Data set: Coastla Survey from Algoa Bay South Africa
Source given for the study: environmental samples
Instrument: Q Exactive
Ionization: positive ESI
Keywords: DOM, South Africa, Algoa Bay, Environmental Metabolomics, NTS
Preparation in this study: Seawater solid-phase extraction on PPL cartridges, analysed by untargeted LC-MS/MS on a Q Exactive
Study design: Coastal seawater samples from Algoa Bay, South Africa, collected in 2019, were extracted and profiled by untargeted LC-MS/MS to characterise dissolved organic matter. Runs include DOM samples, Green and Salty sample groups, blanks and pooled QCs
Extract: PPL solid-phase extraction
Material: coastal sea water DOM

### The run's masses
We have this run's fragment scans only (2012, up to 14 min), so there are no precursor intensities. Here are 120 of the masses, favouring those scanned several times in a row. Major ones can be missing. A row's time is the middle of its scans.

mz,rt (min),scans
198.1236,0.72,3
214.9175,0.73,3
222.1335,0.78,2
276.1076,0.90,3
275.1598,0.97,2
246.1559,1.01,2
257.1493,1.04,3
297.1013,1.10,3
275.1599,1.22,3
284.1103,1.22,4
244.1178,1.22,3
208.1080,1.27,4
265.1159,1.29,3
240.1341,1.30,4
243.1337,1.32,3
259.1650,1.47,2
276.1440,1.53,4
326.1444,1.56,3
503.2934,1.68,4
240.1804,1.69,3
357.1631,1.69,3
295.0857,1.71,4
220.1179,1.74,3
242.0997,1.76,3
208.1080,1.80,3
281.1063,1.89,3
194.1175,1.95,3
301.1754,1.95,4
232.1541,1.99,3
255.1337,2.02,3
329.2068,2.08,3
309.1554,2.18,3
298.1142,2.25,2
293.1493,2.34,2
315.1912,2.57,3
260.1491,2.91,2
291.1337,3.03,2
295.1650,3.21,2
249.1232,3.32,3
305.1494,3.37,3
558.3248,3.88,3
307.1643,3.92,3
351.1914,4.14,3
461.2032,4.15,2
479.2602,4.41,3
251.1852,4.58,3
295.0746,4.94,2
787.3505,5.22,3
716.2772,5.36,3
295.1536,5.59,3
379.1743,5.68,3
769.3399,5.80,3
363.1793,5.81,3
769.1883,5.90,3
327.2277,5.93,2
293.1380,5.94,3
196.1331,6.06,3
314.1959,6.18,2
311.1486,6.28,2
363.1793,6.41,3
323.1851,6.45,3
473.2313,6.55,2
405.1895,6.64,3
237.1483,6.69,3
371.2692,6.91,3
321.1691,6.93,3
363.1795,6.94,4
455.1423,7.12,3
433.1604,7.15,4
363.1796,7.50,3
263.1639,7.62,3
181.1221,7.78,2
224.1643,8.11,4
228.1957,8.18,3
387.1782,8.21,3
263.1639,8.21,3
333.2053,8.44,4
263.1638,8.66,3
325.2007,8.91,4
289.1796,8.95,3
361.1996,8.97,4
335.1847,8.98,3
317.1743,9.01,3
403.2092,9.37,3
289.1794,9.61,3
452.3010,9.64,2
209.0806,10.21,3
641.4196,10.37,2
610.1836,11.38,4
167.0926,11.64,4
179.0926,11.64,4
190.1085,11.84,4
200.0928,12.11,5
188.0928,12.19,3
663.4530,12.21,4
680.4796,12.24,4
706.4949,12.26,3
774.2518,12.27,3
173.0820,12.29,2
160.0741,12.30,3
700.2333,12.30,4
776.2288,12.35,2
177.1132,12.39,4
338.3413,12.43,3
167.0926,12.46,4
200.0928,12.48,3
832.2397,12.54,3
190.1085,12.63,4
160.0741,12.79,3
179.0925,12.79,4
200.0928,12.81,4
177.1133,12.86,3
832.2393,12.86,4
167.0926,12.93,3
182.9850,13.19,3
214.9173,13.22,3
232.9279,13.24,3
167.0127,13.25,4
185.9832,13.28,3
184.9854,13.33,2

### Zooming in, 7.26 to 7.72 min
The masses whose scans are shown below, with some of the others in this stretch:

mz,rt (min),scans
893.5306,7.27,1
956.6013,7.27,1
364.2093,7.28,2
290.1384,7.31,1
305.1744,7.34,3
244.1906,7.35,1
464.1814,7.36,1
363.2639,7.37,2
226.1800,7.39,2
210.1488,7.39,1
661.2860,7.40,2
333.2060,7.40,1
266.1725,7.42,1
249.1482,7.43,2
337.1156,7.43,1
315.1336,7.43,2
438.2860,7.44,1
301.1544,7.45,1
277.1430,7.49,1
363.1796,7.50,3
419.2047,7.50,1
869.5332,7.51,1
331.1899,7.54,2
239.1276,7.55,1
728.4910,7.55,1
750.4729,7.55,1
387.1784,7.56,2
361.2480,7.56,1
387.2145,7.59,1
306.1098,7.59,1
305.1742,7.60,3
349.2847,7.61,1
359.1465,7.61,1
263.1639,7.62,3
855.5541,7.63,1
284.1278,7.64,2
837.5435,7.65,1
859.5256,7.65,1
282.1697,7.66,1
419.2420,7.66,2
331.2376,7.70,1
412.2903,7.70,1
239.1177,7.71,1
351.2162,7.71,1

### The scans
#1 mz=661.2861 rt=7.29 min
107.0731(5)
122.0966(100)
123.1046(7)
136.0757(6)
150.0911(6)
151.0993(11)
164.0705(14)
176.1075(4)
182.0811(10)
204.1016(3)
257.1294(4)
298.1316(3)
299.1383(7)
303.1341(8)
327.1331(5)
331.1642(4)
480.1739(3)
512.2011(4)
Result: Fragments with one fitting formula: 136.0757 C8H10NO+, 122.0966 C8H12N+.

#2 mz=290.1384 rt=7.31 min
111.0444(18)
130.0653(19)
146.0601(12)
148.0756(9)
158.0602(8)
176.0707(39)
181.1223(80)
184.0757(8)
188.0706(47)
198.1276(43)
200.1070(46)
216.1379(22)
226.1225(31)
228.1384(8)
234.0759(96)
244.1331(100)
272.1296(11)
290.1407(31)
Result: Likely formula C16H19NO4 ([M+H]+, ion C16H20NO4+). Estimated probability 0.97.
Fragment ions: 290.1407 precursor | 272.1296 C16H18NO3+ | 244.1331 C15H18NO2+ | 234.0759 C12H12NO4+ | 228.1384 C15H18NO+ | 226.1225 C15H16NO+ | 216.1379 C14H18NO+ | 200.1070 C13H14NO+ | 198.1276 C14H16N+ | 188.0706 C11H10NO2+ | 184.0757 C12H10NO+ | 181.1223 C11H17O2+ | 176.0707 C10H10NO2+ | 158.0602 C10H8NO+ | 148.0756 C9H10NO+ | 146.0601 C9H8NO+ | 130.0653 C9H8N+ | 111.0444 C6H7O2+

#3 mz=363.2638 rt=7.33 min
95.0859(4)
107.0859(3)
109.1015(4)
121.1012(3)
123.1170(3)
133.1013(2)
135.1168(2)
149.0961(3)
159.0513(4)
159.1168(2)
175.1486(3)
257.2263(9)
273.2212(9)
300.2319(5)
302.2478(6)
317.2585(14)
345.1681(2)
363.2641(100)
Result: Ion C21H35N2O3+; neutral C21H34N2O3, RDBE 6; structure open.
Fragment ions: 363.2641 precursor | 317.2585 C20H33N2O+ | 302.2478 C20H32NO+ | 300.2319 C20H30NO+ | 273.2212 C19H29O+ | 257.2263 C19H29+ | 175.1486 C13H19+ | 159.1168 C12H15+ | 149.0961 C10H13O+ | 135.1168 C10H15+ | 133.1013 C10H13+ | 123.1170 C9H15+ | 121.1012 C9H13+ | 109.1015 C8H13+ | 107.0859 C8H11+ | 95.0859 C7H11+

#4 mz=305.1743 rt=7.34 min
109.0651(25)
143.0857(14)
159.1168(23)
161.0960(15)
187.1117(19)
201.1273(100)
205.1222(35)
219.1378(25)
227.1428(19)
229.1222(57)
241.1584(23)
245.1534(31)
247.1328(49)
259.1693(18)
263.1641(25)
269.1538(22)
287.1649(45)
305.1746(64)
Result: Composition C18H25O4+; not identified further. Estimated probability 0.99.
Fragment ions: 305.1746 precursor | 287.1649 C18H23O3+ | 269.1538 C18H21O2+ | 263.1641 C16H23O3+ | 259.1693 C17H23O2+ | 247.1328 C15H19O3+ | 245.1534 C16H21O2+ | 241.1584 C17H21O+ | 229.1222 C15H17O2+ | 227.1428 C16H19O+ | 219.1378 C14H19O2+ | 205.1222 C13H17O2+ | 201.1273 C14H17O+ | 187.1117 C13H15O+ | 161.0960 C11H13O+ | 159.1168 C12H15+ | 143.0857 C11H11+ | 109.0651 C7H9O+

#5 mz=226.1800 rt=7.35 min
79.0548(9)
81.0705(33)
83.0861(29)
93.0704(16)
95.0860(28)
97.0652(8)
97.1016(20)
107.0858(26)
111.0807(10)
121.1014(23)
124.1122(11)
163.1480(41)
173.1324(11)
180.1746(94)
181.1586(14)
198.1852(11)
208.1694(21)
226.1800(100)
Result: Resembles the [M+H-H2O]+ spectrum of Brassylic acid (O=C(O)CCCCCCCCCCCC(=O)O, m/z 227.1642); the precursor differs by +HN -O. That gives C13H24NO2+. Reads as O replaced by NH (such as acid to amide). The scaffold is a hypothesis.
Fragment ions: 226.1800 precursor | 208.1694 C13H22NO+ | 181.1586 C12H21O+ | 180.1746 C12H22N+ | 173.1324 C13H17+ | 163.1480 C12H19+ | 124.1122 C8H14N+ | 121.1014 C9H13+ | 111.0807 C7H11O+ | 107.0858 C8H11+ | 97.1016 C7H13+ | 97.0652 C6H9O+ | 95.0860 C7H11+ | 93.0704 C7H9+ | 83.0861 C6H11+ | 81.0705 C6H9+ | 79.0548 C6H7+

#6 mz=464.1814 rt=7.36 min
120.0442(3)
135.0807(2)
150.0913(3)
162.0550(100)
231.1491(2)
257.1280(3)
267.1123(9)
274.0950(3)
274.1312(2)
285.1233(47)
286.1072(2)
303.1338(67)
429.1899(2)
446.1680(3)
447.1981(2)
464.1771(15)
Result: Likely formula C25H25N3O6 ([M+H]+, ion C25H26N3O6+). Estimated probability 0.72.
Fragment ions: 464.1771 precursor | 303.1338 C16H19N2O4+ | 285.1233 C16H17N2O3+ | 162.0550 C9H8NO2+

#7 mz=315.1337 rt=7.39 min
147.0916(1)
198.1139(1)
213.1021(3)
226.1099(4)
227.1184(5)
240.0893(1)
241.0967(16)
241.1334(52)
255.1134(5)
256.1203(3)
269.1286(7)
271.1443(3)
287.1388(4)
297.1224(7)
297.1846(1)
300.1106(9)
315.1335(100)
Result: Likely formula C17H18N2O4 ([M+H]+, ion C17H19N2O4+). Estimated probability 0.98.
Fragment ions: 315.1335 precursor | 300.1106 C16H16N2O4+• | 287.1388 C16H19N2O3+ | 271.1443 C16H19N2O2+ | 269.1286 C16H17N2O2+ | 255.1134 C15H15N2O2+ | 241.1334 C15H17N2O+ | 241.0967 C14H13N2O2+ | 227.1184 C14H15N2O+ | 213.1021 C13H13N2O+

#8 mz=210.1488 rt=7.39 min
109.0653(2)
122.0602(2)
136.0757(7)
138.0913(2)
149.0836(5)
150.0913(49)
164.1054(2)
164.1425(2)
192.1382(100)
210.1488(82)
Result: Likely formula C12H19NO2 ([M+H]+, ion C12H20NO2+). Estimated probability 0.96.
Fragment ions: 210.1488 precursor | 192.1382 C12H18NO+ | 150.0913 C9H12NO+ | 136.0757 C8H10NO+

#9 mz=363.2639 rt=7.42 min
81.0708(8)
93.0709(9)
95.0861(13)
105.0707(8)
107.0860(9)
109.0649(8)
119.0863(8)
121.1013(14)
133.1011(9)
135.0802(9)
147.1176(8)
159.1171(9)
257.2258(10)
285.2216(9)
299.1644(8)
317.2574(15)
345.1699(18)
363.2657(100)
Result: Tentative composition C21H35N2O3+. Estimated probability 0.60.
Fragment ions: 363.2657 precursor | 285.2216 C20H29O+ | 159.1171 C12H15+ | 147.1176 C11H15+ | 135.0802 C9H11O+ | 133.1011 C10H13+ | 121.1013 C9H13+ | 119.0863 C9H11+ | 109.0649 C7H9O+ | 107.0860 C8H11+ | 105.0707 C8H9+ | 95.0861 C7H11+ | 93.0709 C7H9+ | 81.0708 C6H9+

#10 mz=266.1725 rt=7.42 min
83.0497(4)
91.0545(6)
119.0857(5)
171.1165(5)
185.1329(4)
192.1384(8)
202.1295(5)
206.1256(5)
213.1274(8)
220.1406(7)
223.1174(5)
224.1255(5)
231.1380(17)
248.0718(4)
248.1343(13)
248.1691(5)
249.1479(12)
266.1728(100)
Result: Composition C13H25NNaO3+; not identified further. This ion alone may not settle the call.

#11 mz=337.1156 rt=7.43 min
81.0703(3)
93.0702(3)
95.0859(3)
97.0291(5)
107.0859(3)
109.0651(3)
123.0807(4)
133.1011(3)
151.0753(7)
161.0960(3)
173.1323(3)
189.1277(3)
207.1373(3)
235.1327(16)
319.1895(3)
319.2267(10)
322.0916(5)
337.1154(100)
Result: Comes out with scan 7, and the two masses fit one molecule, C17H18N2O4, as [M+H]+ there and [M+Na]+ here. So this ion is probably C17H18N2NaO4+.
Fragment ions: 337.1154 precursor | 235.1327 C15H18NNa+• | 189.1277 C13H17O+ | 173.1323 C13H17+ | 161.0960 C11H13O+ | 151.0753 C9H11O2+ | 133.1011 C10H13+ | 123.0807 C8H11O+ | 109.0651 C7H9O+ | 107.0859 C8H11+ | 97.0291 C5H5O2+ | 95.0859 C7H11+ | 93.0702 C7H9+ | 81.0703 C6H9+

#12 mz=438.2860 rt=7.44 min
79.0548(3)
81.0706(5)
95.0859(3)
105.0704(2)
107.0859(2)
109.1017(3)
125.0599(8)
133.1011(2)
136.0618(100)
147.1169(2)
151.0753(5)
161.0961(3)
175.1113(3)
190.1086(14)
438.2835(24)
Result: Tentative composition C25H36N5O2+. Estimated probability 0.81.
Fragment ions: 438.2835 precursor | 190.1086 C9H12N5+ | 151.0753 C9H11O2+ | 136.0618 C5H6N5+ | 125.0599 C7H9O2+ | 81.0706 C6H9+
Chance of each structure for C25H35N5O2 [M+H]+: 14% C=C1CCCC2C1(C)CCC(=O)C2(C)CCC1(C)CCn2cnc3ncnc(c32)N1OC | 86% something else

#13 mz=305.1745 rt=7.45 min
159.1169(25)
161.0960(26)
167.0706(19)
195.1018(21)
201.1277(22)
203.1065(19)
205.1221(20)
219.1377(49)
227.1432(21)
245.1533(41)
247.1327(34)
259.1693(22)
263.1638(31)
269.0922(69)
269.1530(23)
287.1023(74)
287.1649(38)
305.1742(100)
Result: Composition C18H25O4+; not identified further. Estimated probability 1.00.
Fragment ions: 305.1742 precursor | 287.1649 C18H23O3+ | 263.1638 C16H23O3+ | 259.1693 C17H23O2+ | 247.1327 C15H19O3+ | 245.1533 C16H21O2+ | 227.1432 C16H19O+ | 219.1377 C14H19O2+ | 205.1221 C13H17O2+ | 203.1065 C13H15O2+ | 201.1277 C14H17O+ | 195.1018 C11H15O3+ | 167.0706 C9H11O3+ | 161.0960 C11H13O+ | 159.1169 C12H15+

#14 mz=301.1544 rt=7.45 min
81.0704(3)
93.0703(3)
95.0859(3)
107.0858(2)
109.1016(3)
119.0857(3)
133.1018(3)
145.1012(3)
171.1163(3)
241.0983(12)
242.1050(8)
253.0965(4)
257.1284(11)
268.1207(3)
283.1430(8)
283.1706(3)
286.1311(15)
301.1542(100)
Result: Likely formula C17H20N2O3 ([M+H]+, ion C17H21N2O3+). Estimated probability 0.76.
Fragment ions: 301.1542 precursor | 286.1311 C16H18N2O3+• | 268.1207 C16H16N2O2+• | 257.1284 C15H17N2O2+ | 242.1050 C14H14N2O2+• | 241.0983 C14H13N2O2+ | 171.1163 C13H15+ | 145.1012 C11H13+ | 133.1018 C10H13+ | 119.0857 C9H11+ | 109.1016 C8H13+ | 107.0858 C8H11+ | 95.0859 C7H11+ | 93.0703 C7H9+ | 81.0704 C6H9+

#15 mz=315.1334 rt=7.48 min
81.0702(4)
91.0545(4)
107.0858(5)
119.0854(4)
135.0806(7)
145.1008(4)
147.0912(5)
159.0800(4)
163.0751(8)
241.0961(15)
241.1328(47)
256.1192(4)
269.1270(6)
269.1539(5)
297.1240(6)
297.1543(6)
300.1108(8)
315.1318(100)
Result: Precursor loses H2O to 297.1240, C2H2O3 to 241.1328. Fragments with one fitting formula: 135.0806 C9H11O+, 119.0854 C9H11+, 107.0858 C8H11+, 91.0545 C7H7+, 81.0702 C6H9+.

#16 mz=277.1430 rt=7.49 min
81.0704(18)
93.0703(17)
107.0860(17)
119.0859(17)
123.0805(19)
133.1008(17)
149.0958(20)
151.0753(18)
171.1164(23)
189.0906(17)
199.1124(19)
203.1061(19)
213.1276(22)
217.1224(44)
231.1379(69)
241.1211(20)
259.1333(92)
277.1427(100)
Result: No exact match. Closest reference: artemisinin, CC1CCC2C(C)C(=O)OC3OC4(C)CCC1C32OO4 ([M+H-H2O]+ 265.1434), shifted by +12.0000 (+C). That gives C16H21O4+. Treat the relationship as a lead only.
Fragment ions: 277.1427 precursor | 259.1333 C16H19O3+ | 231.1379 C15H19O2+ | 217.1224 C14H17O2+ | 213.1276 C15H17O+ | 203.1061 C13H15O2+ | 199.1124 C14H15O+ | 189.0906 C12H13O2+ | 171.1164 C13H15+ | 151.0753 C9H11O2+ | 149.0958 C10H13O+ | 133.1008 C10H13+ | 123.0805 C8H11O+ | 119.0859 C9H11+ | 107.0860 C8H11+ | 93.0703 C7H9+ | 81.0704 C6H9+

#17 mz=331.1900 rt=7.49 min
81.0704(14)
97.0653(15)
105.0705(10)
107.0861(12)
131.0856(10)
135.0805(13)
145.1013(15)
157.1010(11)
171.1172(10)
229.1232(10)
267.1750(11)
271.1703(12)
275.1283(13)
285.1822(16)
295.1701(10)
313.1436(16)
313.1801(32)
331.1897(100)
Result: Composition C20H27O4+; not identified further. Estimated probability 0.99.
Fragment ions: 331.1897 precursor | 313.1801 C20H25O3+ | 295.1701 C20H23O2+ | 275.1283 C16H19O4+ | 271.1703 C18H23O2+ | 267.1750 C19H23O+ | 229.1232 C15H17O2+ | 171.1172 C13H15+ | 157.1010 C12H13+ | 145.1013 C11H13+ | 135.0805 C9H11O+ | 131.0856 C10H11+ | 107.0861 C8H11+ | 105.0705 C8H9+ | 97.0653 C6H9O+ | 81.0704 C6H9+

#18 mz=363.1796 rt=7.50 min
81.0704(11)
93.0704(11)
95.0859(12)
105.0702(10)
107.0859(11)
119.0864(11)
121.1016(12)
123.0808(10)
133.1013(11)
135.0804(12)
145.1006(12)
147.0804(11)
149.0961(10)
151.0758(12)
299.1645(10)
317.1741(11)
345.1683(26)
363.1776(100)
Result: Precursor loses CH2O2 to 317.1741, CH2O2 + H2O to 299.1645. Fragments with one fitting formula: 151.0758 C9H11O2+, 149.0961 C10H13O+, 135.0804 C9H11O+, 133.1013 C10H13+, 123.0808 C8H11O+, 121.1016 C9H13+, 107.0859 C8H11+, 105.0702 C8H9+, 95.0859 C7H11+, 93.0704 C7H9+, 81.0704 C6H9+.

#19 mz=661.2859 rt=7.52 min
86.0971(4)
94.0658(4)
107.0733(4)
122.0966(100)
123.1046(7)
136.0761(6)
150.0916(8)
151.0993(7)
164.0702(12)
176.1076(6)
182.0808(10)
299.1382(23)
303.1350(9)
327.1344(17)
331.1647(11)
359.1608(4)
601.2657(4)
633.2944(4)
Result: Fragments with one fitting formula: 150.0916 C9H12NO+, 136.0761 C8H10NO+, 122.0966 C8H12N+.

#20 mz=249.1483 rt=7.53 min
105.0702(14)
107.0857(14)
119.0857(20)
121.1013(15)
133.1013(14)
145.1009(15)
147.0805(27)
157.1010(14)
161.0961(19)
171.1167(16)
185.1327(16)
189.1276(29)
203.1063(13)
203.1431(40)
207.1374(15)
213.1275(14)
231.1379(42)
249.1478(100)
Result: Likely formula C15H20O3 ([M+H]+, ion C15H21O3+). Estimated probability 0.81. Likely class: Prenol lipids.
Fragment ions: 249.1478 precursor | 231.1379 C15H19O2+ | 213.1275 C15H17O+ | 203.1431 C14H19O+ | 203.1063 C13H15O2+ | 189.1276 C13H17O+ | 185.1327 C14H17+ | 171.1167 C13H15+ | 161.0961 C11H13O+ | 157.1010 C12H13+ | 147.0805 C10H11O+ | 145.1009 C11H13+ | 133.1013 C10H13+ | 121.1013 C9H13+ | 119.0857 C9H11+ | 107.0857 C8H11+ | 105.0702 C8H9+

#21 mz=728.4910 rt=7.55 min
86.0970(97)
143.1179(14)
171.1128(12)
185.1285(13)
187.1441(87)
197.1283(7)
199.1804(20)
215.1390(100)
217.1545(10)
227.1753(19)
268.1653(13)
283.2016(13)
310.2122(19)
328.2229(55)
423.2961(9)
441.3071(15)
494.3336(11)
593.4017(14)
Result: Likely formula C35H65N7O9 ([M+H]+, ion C35H66N7O9+). Estimated probability 0.99. Likely class: Carboxylic acids and derivatives.
Fragment ions: 593.4017 C30H53N6O6+ | 328.2229 C16H30N3O4+ | 283.2016 C15H27N2O3+ | 268.1653 C13H22N3O3+ | 227.1753 C12H23N2O2+ | 217.1545 C10H21N2O3+ | 215.1390 C10H19N2O3+ | 199.1804 C11H23N2O+ | 197.1283 C10H17N2O2+ | 187.1441 C9H19N2O2+ | 185.1285 C9H17N2O2+ | 171.1128 C8H15N2O2+ | 143.1179 C7H15N2O+ | 86.0970 C5H12N+

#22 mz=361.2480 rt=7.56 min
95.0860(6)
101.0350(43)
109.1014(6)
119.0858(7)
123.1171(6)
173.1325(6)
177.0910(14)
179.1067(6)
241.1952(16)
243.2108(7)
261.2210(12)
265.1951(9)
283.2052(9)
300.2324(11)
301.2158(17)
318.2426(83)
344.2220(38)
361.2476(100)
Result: Likely formula C21H32N2O3 ([M+H]+, ion C21H33N2O3+). Estimated probability 0.72.
Fragment ions: 361.2476 precursor | 344.2220 C21H30NO3+ | 318.2426 C20H32NO2+ | 300.2324 C20H30NO+ | 265.1951 C20H25+ | 261.2210 C18H29O+ | 243.2108 C18H27+ | 241.1952 C18H25+ | 179.1067 C11H15O2+ | 177.0910 C11H13O2+ | 173.1325 C13H17+ | 123.1171 C9H15+ | 119.0858 C9H11+ | 109.1014 C8H13+ | 101.0350 C3H5N2O2+ | 95.0860 C7H11+

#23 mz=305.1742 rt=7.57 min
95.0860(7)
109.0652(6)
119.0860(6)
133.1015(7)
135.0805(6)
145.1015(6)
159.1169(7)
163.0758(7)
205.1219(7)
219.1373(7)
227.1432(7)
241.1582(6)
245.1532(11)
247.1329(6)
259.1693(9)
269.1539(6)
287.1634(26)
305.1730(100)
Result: Precursor loses H2O to 287.1634, CH2O2 to 259.1693, C2H4O2 to 245.1532, C6H10O4 to 159.1169. Fragments with one fitting formula: 159.1169 C12H15+, 145.1015 C11H13+, 135.0805 C9H11O+, 133.1015 C10H13+, 119.0860 C9H11+, 109.0652 C7H9O+, 95.0860 C7H11+.

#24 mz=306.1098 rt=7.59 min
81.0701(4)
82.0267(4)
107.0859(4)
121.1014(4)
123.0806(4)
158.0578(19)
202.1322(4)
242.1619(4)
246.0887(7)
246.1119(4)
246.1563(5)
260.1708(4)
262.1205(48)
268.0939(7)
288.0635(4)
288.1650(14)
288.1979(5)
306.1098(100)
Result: Likely formula C17H17NO3 ([M+Na]+, ion C17H17NNaO3+). Estimated probability 0.78.
Fragment ions: 306.1098 precursor | 262.1205 C16H17NNaO+ | 246.0887 C15H13NNaO+ | 158.0578 C8H9NNaO+ | 123.0806 C8H11O+ | 121.1014 C9H13+ | 107.0859 C8H11+ | 82.0267 C2H5NNaO+ | 81.0701 C6H9+

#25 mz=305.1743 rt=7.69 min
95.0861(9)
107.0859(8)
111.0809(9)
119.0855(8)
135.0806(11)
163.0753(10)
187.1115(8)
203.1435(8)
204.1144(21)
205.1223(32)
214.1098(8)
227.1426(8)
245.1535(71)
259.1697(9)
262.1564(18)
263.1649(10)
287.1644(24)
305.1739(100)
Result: Composition C18H25O4+; not identified further. Estimated probability 0.98.
Fragment ions: 305.1739 precursor | 287.1644 C18H23O3+ | 263.1649 C16H23O3+ | 262.1564 C16H22O3+• | 259.1697 C17H23O2+ | 245.1535 C16H21O2+ | 227.1426 C16H19O+ | 205.1223 C13H17O2+ | 204.1144 C13H16O2+• | 203.1435 C14H19O+ | 187.1115 C13H15O+ | 163.0753 C10H11O2+ | 135.0806 C9H11O+ | 119.0855 C9H11+ | 111.0809 C7H11O+ | 107.0859 C8H11+ | 95.0861 C7H11+

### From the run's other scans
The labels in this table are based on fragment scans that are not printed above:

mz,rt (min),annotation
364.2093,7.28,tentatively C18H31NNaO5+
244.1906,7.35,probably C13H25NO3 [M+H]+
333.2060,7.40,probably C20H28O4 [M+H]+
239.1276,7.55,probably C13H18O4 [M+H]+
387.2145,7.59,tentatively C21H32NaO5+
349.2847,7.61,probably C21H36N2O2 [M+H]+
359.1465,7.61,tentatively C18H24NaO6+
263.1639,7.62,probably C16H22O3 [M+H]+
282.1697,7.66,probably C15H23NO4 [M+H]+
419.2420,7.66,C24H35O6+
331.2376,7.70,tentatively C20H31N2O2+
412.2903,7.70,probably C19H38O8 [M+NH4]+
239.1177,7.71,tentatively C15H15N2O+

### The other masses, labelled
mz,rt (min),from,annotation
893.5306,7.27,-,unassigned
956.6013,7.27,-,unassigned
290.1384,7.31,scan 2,probably C16H19NO4 [M+H]+
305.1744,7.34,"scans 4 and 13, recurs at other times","C18H25O4+ (perhaps background, or a peak's tail)"
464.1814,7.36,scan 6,probably C25H25N3O6 [M+H]+
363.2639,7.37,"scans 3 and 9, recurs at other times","C21H35N2O3+ (perhaps background, or a peak's tail)"
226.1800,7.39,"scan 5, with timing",probably [M+H-H2O]+ of the molecule that gives 244.1906 (C13H25NO3)
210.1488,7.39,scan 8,probably C12H19NO2 [M+H]+
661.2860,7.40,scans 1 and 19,unassigned
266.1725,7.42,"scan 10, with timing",probably [M+Na]+ of the molecule that gives 244.1906 (C13H25NO3)
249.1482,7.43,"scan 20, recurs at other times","probably C15H20O3 [M+H]+ (perhaps background, or a peak's tail)"
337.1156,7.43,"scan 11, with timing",probably [M+Na]+ of the molecule that gives 315.1336 (C17H18N2O4)
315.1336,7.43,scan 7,probably C17H18N2O4 [M+H]+
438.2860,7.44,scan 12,tentatively C25H36N5O2+
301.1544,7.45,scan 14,probably C17H20N2O3 [M+H]+
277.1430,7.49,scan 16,C16H21O4+
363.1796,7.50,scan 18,unassigned
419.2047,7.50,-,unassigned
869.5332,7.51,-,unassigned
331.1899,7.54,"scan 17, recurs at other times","C20H27O4+ (perhaps background, or a peak's tail)"
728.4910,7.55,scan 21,probably C35H65N7O9 [M+H]+
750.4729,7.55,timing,probably [M+Na]+ of the molecule that gives 728.4910 (C35H65N7O9)
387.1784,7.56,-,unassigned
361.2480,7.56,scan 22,probably C21H32N2O3 [M+H]+
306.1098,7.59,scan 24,probably C17H17NO3 [M+Na]+
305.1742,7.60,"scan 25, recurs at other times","C18H25O4+ (perhaps background, or a peak's tail)"
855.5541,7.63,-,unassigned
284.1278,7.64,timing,probably [M+H]+ of the molecule that gives 306.1098 (C17H17NO3)
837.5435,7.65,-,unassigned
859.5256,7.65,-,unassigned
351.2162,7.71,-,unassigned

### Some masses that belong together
- At 7.35 min, 3 masses probably come from one molecule, C13H25NO3: 244.1906 [M+H]+, 266.1725 [M+Na]+ and 226.1800 [M+H-H2O]+.
- At 7.43 min, 2 masses probably come from one molecule, C17H18N2O4: 315.1336 [M+H]+ and 337.1156 [M+Na]+.
- At 7.55 min, 2 masses probably come from one molecule, C35H65N7O9: 728.4910 [M+H]+ and 750.4729 [M+Na]+.
- At 7.59 min, 2 masses probably come from one molecule, C17H17NO3: 306.1098 [M+Na]+ and 284.1278 [M+H]+.